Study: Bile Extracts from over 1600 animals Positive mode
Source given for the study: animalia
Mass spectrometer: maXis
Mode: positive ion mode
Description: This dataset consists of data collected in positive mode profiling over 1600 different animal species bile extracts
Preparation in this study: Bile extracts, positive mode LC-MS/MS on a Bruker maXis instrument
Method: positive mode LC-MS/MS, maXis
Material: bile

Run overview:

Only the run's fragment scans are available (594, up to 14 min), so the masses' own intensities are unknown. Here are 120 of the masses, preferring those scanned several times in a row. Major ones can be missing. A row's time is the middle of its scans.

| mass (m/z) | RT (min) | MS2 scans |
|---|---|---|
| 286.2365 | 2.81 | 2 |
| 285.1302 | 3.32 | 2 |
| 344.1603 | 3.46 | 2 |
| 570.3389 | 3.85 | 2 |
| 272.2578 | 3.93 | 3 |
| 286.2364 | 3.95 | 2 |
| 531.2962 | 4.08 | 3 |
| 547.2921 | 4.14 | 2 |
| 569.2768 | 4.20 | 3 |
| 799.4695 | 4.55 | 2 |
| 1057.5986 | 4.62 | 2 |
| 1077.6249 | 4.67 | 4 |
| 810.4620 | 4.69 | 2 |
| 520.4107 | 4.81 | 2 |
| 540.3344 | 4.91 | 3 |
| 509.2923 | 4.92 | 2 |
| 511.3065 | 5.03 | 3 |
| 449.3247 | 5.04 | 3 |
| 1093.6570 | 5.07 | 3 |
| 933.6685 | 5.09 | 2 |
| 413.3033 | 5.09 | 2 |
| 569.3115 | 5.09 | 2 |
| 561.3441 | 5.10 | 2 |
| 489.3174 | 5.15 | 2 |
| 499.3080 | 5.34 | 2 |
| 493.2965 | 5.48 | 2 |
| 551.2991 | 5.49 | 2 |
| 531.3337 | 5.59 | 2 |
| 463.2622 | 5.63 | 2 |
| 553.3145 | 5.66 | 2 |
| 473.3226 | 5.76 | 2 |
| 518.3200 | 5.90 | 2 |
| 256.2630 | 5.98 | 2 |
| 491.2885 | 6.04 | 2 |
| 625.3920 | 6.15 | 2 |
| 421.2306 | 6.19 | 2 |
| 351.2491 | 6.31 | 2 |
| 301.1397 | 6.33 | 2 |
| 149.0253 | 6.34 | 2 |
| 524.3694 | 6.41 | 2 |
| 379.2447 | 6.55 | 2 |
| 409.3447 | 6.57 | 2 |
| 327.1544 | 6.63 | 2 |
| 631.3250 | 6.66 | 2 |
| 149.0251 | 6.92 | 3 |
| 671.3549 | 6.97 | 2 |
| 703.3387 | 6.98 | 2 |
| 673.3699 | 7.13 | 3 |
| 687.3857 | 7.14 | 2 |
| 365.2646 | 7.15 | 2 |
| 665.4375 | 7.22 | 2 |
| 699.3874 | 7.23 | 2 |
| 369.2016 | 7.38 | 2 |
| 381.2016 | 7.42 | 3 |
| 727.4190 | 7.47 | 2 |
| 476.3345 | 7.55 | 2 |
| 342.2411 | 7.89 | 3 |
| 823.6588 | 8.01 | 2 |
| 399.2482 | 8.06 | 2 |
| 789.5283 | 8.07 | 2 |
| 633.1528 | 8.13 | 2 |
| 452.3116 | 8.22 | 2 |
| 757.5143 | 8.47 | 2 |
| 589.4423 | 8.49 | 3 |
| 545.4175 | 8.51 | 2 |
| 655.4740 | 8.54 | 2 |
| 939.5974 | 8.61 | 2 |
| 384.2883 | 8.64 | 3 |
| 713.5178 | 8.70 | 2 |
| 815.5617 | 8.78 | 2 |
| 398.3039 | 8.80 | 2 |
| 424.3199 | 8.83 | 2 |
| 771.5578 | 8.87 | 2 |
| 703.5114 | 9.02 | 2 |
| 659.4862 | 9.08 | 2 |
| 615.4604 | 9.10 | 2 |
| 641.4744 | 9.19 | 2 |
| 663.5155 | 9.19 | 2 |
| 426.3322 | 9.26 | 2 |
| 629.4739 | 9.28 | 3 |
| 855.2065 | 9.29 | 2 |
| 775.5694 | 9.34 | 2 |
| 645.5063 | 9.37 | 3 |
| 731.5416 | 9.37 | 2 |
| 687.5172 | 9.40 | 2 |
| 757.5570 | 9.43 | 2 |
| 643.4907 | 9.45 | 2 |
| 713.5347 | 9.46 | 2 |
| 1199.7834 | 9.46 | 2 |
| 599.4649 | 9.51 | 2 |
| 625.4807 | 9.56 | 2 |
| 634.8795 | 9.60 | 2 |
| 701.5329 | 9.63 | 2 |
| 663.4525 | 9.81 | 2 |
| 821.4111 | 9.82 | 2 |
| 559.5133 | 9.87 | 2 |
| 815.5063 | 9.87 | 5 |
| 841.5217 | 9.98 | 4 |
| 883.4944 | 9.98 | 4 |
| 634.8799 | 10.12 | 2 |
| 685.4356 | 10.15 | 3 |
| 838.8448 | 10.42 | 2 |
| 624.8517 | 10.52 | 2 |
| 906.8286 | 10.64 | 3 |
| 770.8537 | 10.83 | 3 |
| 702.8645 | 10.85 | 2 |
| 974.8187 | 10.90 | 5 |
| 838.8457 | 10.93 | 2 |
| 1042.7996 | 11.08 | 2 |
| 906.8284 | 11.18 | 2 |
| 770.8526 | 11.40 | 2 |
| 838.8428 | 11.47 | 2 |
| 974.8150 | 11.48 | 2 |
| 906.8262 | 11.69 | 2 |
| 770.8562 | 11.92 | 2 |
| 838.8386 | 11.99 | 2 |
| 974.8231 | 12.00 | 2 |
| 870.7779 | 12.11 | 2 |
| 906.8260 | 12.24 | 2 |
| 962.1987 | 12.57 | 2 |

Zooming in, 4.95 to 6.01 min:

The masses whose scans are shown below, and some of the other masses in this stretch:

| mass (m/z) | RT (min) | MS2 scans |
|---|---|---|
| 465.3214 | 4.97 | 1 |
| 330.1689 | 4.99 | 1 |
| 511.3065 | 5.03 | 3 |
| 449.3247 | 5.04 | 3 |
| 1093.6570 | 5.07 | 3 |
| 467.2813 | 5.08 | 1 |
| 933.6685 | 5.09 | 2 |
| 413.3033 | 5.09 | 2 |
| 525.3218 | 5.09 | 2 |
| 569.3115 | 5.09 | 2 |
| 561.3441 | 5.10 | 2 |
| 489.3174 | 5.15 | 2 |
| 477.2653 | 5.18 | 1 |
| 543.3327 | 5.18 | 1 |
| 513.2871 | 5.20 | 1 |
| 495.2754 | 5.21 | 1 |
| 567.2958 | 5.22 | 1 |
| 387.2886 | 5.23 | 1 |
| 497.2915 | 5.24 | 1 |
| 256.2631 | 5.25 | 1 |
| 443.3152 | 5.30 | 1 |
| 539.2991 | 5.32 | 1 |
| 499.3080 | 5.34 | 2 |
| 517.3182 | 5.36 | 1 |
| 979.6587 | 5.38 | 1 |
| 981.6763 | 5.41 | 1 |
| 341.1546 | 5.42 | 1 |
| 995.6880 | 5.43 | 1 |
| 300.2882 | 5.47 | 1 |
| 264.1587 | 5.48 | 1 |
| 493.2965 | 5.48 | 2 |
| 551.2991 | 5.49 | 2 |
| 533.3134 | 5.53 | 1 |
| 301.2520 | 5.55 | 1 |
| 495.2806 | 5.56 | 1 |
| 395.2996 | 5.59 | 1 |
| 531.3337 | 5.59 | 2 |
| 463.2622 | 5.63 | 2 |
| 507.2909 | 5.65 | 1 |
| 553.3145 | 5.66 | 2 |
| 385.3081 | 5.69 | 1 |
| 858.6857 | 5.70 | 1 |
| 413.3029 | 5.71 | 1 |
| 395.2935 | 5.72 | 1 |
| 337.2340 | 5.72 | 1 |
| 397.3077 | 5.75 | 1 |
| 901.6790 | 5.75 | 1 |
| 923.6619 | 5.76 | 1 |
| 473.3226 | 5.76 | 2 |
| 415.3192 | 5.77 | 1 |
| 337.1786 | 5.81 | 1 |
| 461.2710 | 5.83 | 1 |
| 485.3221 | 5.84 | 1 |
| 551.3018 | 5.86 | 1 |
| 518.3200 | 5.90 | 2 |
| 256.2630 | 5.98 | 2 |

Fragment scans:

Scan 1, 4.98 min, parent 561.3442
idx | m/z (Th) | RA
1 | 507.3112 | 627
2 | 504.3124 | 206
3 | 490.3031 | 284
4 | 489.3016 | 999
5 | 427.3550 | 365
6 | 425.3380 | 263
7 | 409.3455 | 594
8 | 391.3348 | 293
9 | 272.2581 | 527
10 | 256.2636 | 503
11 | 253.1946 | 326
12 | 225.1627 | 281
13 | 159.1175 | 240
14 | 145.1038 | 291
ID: Precursor loses 3 H2O to 507.3112. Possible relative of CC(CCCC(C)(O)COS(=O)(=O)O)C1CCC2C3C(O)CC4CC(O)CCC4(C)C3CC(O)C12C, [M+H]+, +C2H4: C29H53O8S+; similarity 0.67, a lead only.

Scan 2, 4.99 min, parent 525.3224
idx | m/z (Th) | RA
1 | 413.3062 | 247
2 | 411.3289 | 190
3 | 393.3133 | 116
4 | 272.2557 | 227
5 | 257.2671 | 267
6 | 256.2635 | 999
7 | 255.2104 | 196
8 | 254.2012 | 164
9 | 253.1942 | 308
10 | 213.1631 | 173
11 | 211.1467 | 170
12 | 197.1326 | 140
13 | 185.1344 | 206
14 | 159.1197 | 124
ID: Ion formula C29H49O6S+; adduct and structure open. This scan alone may not settle the call.

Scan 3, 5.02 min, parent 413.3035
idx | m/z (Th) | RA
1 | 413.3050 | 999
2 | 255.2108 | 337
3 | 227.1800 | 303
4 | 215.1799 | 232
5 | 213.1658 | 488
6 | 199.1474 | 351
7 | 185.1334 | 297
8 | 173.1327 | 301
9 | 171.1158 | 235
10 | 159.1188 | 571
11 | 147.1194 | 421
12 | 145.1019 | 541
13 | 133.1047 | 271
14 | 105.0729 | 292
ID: Ion formula C27H41O3+; adduct and structure open. Likely class: Steroids and steroid derivatives.

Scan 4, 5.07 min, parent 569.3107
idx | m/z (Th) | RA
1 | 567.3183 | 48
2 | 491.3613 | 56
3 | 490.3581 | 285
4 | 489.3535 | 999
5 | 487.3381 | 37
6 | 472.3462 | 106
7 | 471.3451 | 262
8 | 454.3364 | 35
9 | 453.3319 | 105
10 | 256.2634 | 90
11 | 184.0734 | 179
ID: Tentative composition C28H50NaO8S+. This scan alone may not settle the call.

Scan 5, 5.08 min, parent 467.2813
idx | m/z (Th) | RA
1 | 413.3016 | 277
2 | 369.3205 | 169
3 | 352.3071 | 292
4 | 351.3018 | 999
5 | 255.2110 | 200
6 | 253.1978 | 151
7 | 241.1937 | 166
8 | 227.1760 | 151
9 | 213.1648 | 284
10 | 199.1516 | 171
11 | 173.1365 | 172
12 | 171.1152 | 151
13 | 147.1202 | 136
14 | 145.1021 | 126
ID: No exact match. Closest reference: a known compound, CC(CCCC(C)(O)COS(=O)(=O)O)C1CCC2C3C(O)CC4CC(O)CCC4(C)C3CC(O)C12C ([M+H-2H2O]+ 497.2931), shifted by -30.0106 (-CH2O). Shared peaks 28, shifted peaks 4. That gives C26H43O5S+. Treat the relationship as a lead only.

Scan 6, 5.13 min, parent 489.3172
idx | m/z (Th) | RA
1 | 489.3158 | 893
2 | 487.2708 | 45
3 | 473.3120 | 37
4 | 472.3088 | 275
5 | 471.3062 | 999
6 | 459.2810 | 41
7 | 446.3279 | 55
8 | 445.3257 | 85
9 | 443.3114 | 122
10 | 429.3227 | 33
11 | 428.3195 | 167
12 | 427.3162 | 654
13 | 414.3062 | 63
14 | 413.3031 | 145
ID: Precursor loses H2O to 471.3062, CH2O2 to 443.3114. Likely formula C27H46O6 ([M+Na]+, ion C27H46NaO6+). Likely class: Steroids and steroid derivatives.
Ranked candidates for C27H46O6 [M+Na]+: CC(CCC(O)C(C)C(=O)O)C1CCC2C3C(O)CC4CC(O)CCC4(C)C3CC(O)C12C, p=0.07; CC(CCCC(C)(O)C(=O)O)C1CCC2C3C(O)CC4CC(O)CCC4(C)C3CC(O)C12C, p=0.05; not listed, p=0.88

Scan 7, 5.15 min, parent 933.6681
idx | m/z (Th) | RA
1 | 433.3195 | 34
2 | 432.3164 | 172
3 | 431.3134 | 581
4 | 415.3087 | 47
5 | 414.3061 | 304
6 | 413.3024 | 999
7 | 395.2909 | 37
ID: Ion formula C54H93O12+; adduct and structure open.

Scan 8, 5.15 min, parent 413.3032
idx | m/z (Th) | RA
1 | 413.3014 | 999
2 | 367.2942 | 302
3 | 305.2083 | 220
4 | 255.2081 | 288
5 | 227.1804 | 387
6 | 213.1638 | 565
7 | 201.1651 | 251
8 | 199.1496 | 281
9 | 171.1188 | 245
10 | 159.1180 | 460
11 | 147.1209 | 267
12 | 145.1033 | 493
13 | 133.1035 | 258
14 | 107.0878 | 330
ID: Likely formula C27H44O5 ([M+H-2H2O]+, ion C27H41O3+). Likely class: Steroids and steroid derivatives. This scan alone may not settle the call.

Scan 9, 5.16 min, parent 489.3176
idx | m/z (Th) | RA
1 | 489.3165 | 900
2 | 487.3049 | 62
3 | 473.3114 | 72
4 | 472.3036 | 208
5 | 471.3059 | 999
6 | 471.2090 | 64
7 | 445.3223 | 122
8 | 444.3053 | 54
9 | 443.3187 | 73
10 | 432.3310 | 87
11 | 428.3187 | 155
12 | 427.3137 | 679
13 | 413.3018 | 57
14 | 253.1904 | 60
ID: Precursor loses H2O to 471.3059. Fragments: 471.3059 C27H44NaO5+, 427.3137 C26H44NaO3+. Likely formula C27H46O6 ([M+Na]+, ion C27H46NaO6+). Likely class: Steroids and steroid derivatives.
Ranked candidates for C27H46O6 [M+Na]+: CC(CCC(O)C(C)C(=O)O)C1CCC2C3C(O)CC4CC(O)CCC4(C)C3CC(O)C12C, p=0.07; CC(CCCC(C)(O)C(=O)O)C1CCC2C3C(O)CC4CC(O)CCC4(C)C3CC(O)C12C, p=0.05; not listed, p=0.88

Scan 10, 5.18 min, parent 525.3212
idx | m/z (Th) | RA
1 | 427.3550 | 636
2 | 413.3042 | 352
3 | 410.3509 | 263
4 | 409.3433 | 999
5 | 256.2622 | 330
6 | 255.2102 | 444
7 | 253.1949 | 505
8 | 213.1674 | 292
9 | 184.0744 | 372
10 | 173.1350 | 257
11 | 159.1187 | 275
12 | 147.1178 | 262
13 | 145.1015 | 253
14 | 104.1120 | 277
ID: Level 4: C29H49O6S+.

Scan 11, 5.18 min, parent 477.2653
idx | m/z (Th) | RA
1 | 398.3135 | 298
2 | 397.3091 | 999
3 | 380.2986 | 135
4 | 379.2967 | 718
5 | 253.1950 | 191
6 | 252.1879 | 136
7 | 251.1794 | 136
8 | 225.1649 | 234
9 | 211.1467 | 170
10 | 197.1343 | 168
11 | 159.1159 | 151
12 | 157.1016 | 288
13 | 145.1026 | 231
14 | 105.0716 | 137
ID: Precursor loses SO3 to 397.3091. Tentative composition C27H41O5S+. This ion alone may not settle the call.

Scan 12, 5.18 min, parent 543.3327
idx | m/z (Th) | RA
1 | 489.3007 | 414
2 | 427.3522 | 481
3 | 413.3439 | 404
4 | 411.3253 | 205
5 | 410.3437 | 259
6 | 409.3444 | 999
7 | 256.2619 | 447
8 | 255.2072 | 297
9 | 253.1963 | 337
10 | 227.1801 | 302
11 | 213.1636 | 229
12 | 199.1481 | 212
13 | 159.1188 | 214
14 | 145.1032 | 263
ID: Peaks explained: 489.3007 C29H45O4S+, 409.3444 C26H49OS+. Ion formula C29H51O7S+; adduct and structure open. Likely class: Steroids and steroid derivatives.

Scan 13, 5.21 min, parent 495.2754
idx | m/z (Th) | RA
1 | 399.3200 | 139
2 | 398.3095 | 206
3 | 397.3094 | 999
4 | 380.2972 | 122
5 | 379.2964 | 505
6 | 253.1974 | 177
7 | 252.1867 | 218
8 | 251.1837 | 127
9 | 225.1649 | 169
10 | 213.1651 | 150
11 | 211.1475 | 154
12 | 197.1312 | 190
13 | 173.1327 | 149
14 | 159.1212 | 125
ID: Level 3: related to the [M+H-2H2O]+ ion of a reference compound, CC(CCCC(C)(O)COS(=O)(=O)O)C1CCC2C3C(O)CC4CC(O)CCC4(C)C3CC(O)C12C, with -H2 (-2.0157 Da). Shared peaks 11, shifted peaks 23. That gives C27H43O6S+. Treat the relationship as a lead only.

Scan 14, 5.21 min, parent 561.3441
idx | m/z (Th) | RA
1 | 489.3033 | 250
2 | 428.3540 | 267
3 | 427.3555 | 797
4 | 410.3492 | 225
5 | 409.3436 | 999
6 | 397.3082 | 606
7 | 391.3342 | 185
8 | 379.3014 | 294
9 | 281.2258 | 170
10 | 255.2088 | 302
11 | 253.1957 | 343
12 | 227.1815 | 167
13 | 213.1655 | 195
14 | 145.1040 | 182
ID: Assigned ions: 489.3033 C29H45O4S+, 427.3555 C26H51O2S+, 391.3342 C26H47S+, 255.2088 C19H27+. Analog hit: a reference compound | CC(CCCC(C)(O)COS(=O)(=O)O)C1CCC2C3C(O)CC4CC(O)CCC4(C)C3CC(O)C12C | [M+H]+ | delta +28.0313 | +C2H4. (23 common, 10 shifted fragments) Ion C29H53O8S+, neutral C29H52O8S. Treat the relationship as a lead only.

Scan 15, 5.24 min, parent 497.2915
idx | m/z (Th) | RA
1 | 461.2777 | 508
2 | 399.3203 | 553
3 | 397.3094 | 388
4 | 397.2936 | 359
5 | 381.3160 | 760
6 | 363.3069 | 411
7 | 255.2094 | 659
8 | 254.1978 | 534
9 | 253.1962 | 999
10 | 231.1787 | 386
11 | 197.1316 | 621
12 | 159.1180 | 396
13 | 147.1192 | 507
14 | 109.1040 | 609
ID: Assigned product ions: 381.3160 C24H45OS+, 255.2094 C19H27+, 197.1316 C15H17+. Ion formula C27H45O6S+; adduct and structure open. Likely class: Steroids and steroid derivatives.

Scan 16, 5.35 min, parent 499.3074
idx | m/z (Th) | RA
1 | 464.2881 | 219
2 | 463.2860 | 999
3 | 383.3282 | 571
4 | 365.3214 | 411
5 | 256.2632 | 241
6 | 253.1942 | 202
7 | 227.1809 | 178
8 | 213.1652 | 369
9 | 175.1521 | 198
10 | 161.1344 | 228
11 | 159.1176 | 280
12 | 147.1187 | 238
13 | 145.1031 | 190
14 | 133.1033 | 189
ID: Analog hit: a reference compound | CC(CCCC(C)(O)COS(=O)(=O)O)C1CCC2C3C(O)CC4CC(O)CCC4(C)C3CC(O)C12C | [M+H-H2O]+ | delta -15.9949 | -O. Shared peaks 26, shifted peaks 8. Ion formula C27H47O6S+. The scaffold is a hypothesis.

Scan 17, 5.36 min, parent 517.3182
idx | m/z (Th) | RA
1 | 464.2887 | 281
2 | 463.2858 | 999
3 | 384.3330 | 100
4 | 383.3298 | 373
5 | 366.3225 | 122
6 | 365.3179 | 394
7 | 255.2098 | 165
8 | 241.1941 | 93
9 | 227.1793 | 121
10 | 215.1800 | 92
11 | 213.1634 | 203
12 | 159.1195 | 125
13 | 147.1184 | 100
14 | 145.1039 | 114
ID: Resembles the [M+H]+ spectrum of 5beta-Cholestane-3alpha,7alpha,12alpha,26-tetrol (CC(CO)CCCC(C)C1CCC2C3C(O)CC4CC(O)CCC4(C)C3CC(O)C12C, m/z 437.3625); the precursor differs by +O3S. (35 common, 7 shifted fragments) Likely C27H48O7S, observed as [M+H]+. The scaffold is a hypothesis.

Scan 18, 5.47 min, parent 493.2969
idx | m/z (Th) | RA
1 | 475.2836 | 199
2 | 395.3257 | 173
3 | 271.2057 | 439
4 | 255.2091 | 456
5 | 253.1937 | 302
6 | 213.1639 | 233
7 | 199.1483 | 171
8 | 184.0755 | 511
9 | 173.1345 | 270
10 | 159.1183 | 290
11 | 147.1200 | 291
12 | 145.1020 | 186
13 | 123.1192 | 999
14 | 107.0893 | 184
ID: Precursor loses H2O to 475.2836. Tentative composition C23H46N2O7P+. This ion alone may not settle the call.

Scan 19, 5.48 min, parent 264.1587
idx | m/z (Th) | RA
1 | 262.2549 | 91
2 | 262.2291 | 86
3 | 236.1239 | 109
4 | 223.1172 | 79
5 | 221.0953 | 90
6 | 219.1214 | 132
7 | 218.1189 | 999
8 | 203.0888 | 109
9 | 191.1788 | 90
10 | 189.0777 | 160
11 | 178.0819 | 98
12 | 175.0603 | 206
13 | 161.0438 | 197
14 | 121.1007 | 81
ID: Precursor loses C2H6O to 218.1189. Assigned ions: 218.1189 C13H16NO2+, 121.1007 C9H13+. Tentative composition C15H22NO3+.

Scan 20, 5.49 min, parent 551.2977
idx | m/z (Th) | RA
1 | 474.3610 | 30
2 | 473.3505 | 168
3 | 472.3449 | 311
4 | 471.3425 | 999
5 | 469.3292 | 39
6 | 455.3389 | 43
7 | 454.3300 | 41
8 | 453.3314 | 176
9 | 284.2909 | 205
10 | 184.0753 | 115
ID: Likely formula C28H48O7S ([M+Na]+, ion C28H48NaO7S+).

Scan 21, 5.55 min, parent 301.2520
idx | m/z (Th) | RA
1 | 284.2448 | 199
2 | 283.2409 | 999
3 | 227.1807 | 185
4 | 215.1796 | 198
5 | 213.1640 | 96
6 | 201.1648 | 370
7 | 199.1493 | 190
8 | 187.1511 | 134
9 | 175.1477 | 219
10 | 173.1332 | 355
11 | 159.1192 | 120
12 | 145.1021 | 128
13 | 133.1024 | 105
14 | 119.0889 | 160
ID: Assigned ions: 283.2409 C21H31+, 201.1648 C15H21+. Ion formula C21H33O+; adduct and structure open.

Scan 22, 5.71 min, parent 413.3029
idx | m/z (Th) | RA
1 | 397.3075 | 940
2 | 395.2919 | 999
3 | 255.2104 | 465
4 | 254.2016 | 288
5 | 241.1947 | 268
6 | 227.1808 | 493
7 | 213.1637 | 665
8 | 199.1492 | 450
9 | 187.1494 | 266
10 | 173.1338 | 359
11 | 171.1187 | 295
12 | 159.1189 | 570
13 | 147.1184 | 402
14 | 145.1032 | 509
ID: Peaks explained: 395.2919 C27H39O2+, 227.1808 C17H23+, 213.1637 C16H21+. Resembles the [M+H-2H2O]+ spectrum of a known compound (COC(=O)C(C)=CCCC(C)C1CCC2C3C(O)CC4CC(O)CCC4(C)C3CC(O)C12C, m/z 427.3207); the precursor differs by -CH2. 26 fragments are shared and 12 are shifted. Ion formula C27H41O3+. The formula is firmer than the structure.

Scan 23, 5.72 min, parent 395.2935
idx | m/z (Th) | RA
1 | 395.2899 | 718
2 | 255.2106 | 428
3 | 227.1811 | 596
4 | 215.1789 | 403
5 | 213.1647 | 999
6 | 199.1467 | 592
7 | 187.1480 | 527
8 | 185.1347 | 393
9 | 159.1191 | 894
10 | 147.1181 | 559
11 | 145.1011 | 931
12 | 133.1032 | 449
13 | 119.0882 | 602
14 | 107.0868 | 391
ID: Ion formula C27H39O2+; adduct and structure open. Likely class: Steroids and steroid derivatives.

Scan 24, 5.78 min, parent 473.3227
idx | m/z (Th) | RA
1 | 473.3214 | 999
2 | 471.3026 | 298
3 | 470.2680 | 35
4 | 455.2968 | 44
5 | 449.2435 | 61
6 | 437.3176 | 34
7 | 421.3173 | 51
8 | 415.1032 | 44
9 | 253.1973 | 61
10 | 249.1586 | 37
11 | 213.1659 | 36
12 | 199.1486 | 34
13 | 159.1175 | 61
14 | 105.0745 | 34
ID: Ion formula C27H46NaO5+; adduct and structure open. This scan alone may not settle the call.

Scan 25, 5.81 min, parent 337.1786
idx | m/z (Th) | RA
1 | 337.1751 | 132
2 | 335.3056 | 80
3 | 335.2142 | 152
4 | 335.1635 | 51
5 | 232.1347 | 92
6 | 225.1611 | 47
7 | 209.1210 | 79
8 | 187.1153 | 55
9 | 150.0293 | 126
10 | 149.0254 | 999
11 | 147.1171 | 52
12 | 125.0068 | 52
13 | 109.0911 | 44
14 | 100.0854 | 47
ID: Ion formula C20H26NaO3+; adduct and structure open. This ion alone may not settle the call. Some main peaks are unassigned, so the spectrum may be mixed.

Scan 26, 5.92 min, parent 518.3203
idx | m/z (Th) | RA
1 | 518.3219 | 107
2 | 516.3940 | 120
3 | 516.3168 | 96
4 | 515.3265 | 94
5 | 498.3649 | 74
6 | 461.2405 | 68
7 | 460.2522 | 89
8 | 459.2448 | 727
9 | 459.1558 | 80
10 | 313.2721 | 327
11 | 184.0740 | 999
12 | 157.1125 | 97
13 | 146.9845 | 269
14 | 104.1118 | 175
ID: Precursor loses C3H9N to 459.2448. Assigned ions: 459.2448 C21H41NaO7P+, 313.2721 C19H37O3+, 146.9845 C4H4O4P+. Tentative composition C24H50NNaO7P+. Likely class: Glycerophospholipids.

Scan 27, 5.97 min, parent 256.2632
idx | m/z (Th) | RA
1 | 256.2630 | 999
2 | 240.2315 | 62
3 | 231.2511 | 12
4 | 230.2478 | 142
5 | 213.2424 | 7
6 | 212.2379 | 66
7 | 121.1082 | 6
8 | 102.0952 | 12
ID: Tentative composition C16H34NO+.

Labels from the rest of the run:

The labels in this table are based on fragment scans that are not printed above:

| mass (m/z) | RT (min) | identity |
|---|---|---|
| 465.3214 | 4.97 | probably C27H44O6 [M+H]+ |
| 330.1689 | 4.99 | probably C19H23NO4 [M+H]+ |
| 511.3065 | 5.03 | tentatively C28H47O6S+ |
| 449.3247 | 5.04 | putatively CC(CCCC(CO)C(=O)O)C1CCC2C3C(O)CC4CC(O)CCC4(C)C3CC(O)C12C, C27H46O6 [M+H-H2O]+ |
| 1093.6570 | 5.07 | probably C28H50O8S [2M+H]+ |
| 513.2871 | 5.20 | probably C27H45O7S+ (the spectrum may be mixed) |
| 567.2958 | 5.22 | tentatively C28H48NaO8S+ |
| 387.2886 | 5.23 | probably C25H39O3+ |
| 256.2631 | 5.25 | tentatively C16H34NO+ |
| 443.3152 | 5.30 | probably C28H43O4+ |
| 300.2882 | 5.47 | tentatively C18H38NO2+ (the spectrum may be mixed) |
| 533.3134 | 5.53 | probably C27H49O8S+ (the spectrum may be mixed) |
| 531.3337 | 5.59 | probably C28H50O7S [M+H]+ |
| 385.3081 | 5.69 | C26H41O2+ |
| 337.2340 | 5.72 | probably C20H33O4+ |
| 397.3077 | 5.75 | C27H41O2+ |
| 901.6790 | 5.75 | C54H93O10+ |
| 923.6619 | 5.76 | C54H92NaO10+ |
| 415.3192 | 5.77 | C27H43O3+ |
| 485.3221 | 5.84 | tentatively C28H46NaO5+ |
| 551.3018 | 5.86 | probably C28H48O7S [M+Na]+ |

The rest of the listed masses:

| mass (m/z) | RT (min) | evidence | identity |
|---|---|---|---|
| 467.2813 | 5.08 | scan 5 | C26H43O5S+ |
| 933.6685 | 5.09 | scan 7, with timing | probably [2M+H]+ of the molecule that gives 449.3247 (C27H46O6) |
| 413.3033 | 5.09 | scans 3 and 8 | probably C27H44O5 [M+H-2H2O]+ |
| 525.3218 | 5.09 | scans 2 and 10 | probably C29H49O6S+ |
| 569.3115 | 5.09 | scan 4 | tentatively C28H50NaO8S+ |
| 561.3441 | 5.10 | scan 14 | probably C29H52O8S [M+H]+ |
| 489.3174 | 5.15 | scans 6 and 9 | probably C27H46O6 [M+Na]+ |
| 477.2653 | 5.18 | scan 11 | tentatively C27H41O5S+ |
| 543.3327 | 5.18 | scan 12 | C29H51O7S+ |
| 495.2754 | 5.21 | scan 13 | C27H43O6S+ |
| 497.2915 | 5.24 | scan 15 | C27H45O6S+ |
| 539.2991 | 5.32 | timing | probably [M+Na]+ of the molecule that gives 517.3182 (C27H48O7S) |
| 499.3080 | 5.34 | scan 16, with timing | probably [M+H-H2O]+ of the molecule that gives 517.3182 (C27H48O7S) |
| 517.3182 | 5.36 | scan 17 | probably C27H48O7S [M+H]+ |
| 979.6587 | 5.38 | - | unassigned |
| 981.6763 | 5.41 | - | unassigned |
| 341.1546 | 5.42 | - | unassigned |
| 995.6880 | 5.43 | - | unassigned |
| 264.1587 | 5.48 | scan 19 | tentatively C15H22NO3+ |
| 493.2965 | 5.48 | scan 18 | tentatively C23H46N2O7P+ |
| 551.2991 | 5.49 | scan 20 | probably C28H48O7S [M+Na]+ |
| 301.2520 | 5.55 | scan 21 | C21H33O+ |
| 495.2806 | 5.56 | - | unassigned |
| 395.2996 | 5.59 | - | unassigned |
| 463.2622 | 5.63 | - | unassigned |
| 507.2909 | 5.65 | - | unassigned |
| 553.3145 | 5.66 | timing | probably [M+Na]+ of the molecule that gives 531.3337 (C28H50O7S) |
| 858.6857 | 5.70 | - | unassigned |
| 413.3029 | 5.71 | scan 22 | C27H41O3+ |
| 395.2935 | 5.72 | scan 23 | C27H39O2+ |
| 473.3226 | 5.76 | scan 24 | probably C27H46NaO5+ |
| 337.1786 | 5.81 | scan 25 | probably C20H26NaO3+ (the spectrum may be mixed) |
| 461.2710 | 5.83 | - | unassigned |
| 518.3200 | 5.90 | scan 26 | tentatively C24H50NNaO7P+ |
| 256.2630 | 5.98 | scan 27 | tentatively C16H34NO+ |

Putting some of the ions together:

- At 5.04 min, 2 masses probably come from one molecule, putatively CC(CCCC(CO)C(=O)O)C1CCC2C3C(O)CC4CC(O)CCC4(C)C3CC(O)C12C (C27H46O6): 449.3247 [M+H-H2O]+ and 933.6685 [2M+H]+.
- At 5.36 min, 3 masses probably come from one molecule, C27H48O7S: 517.3182 [M+H]+, 539.2991 [M+Na]+ and 499.3080 [M+H-H2O]+.
- At 5.59 min, 2 masses probably come from one molecule, C28H50O7S: 531.3337 [M+H]+ and 553.3145 [M+Na]+.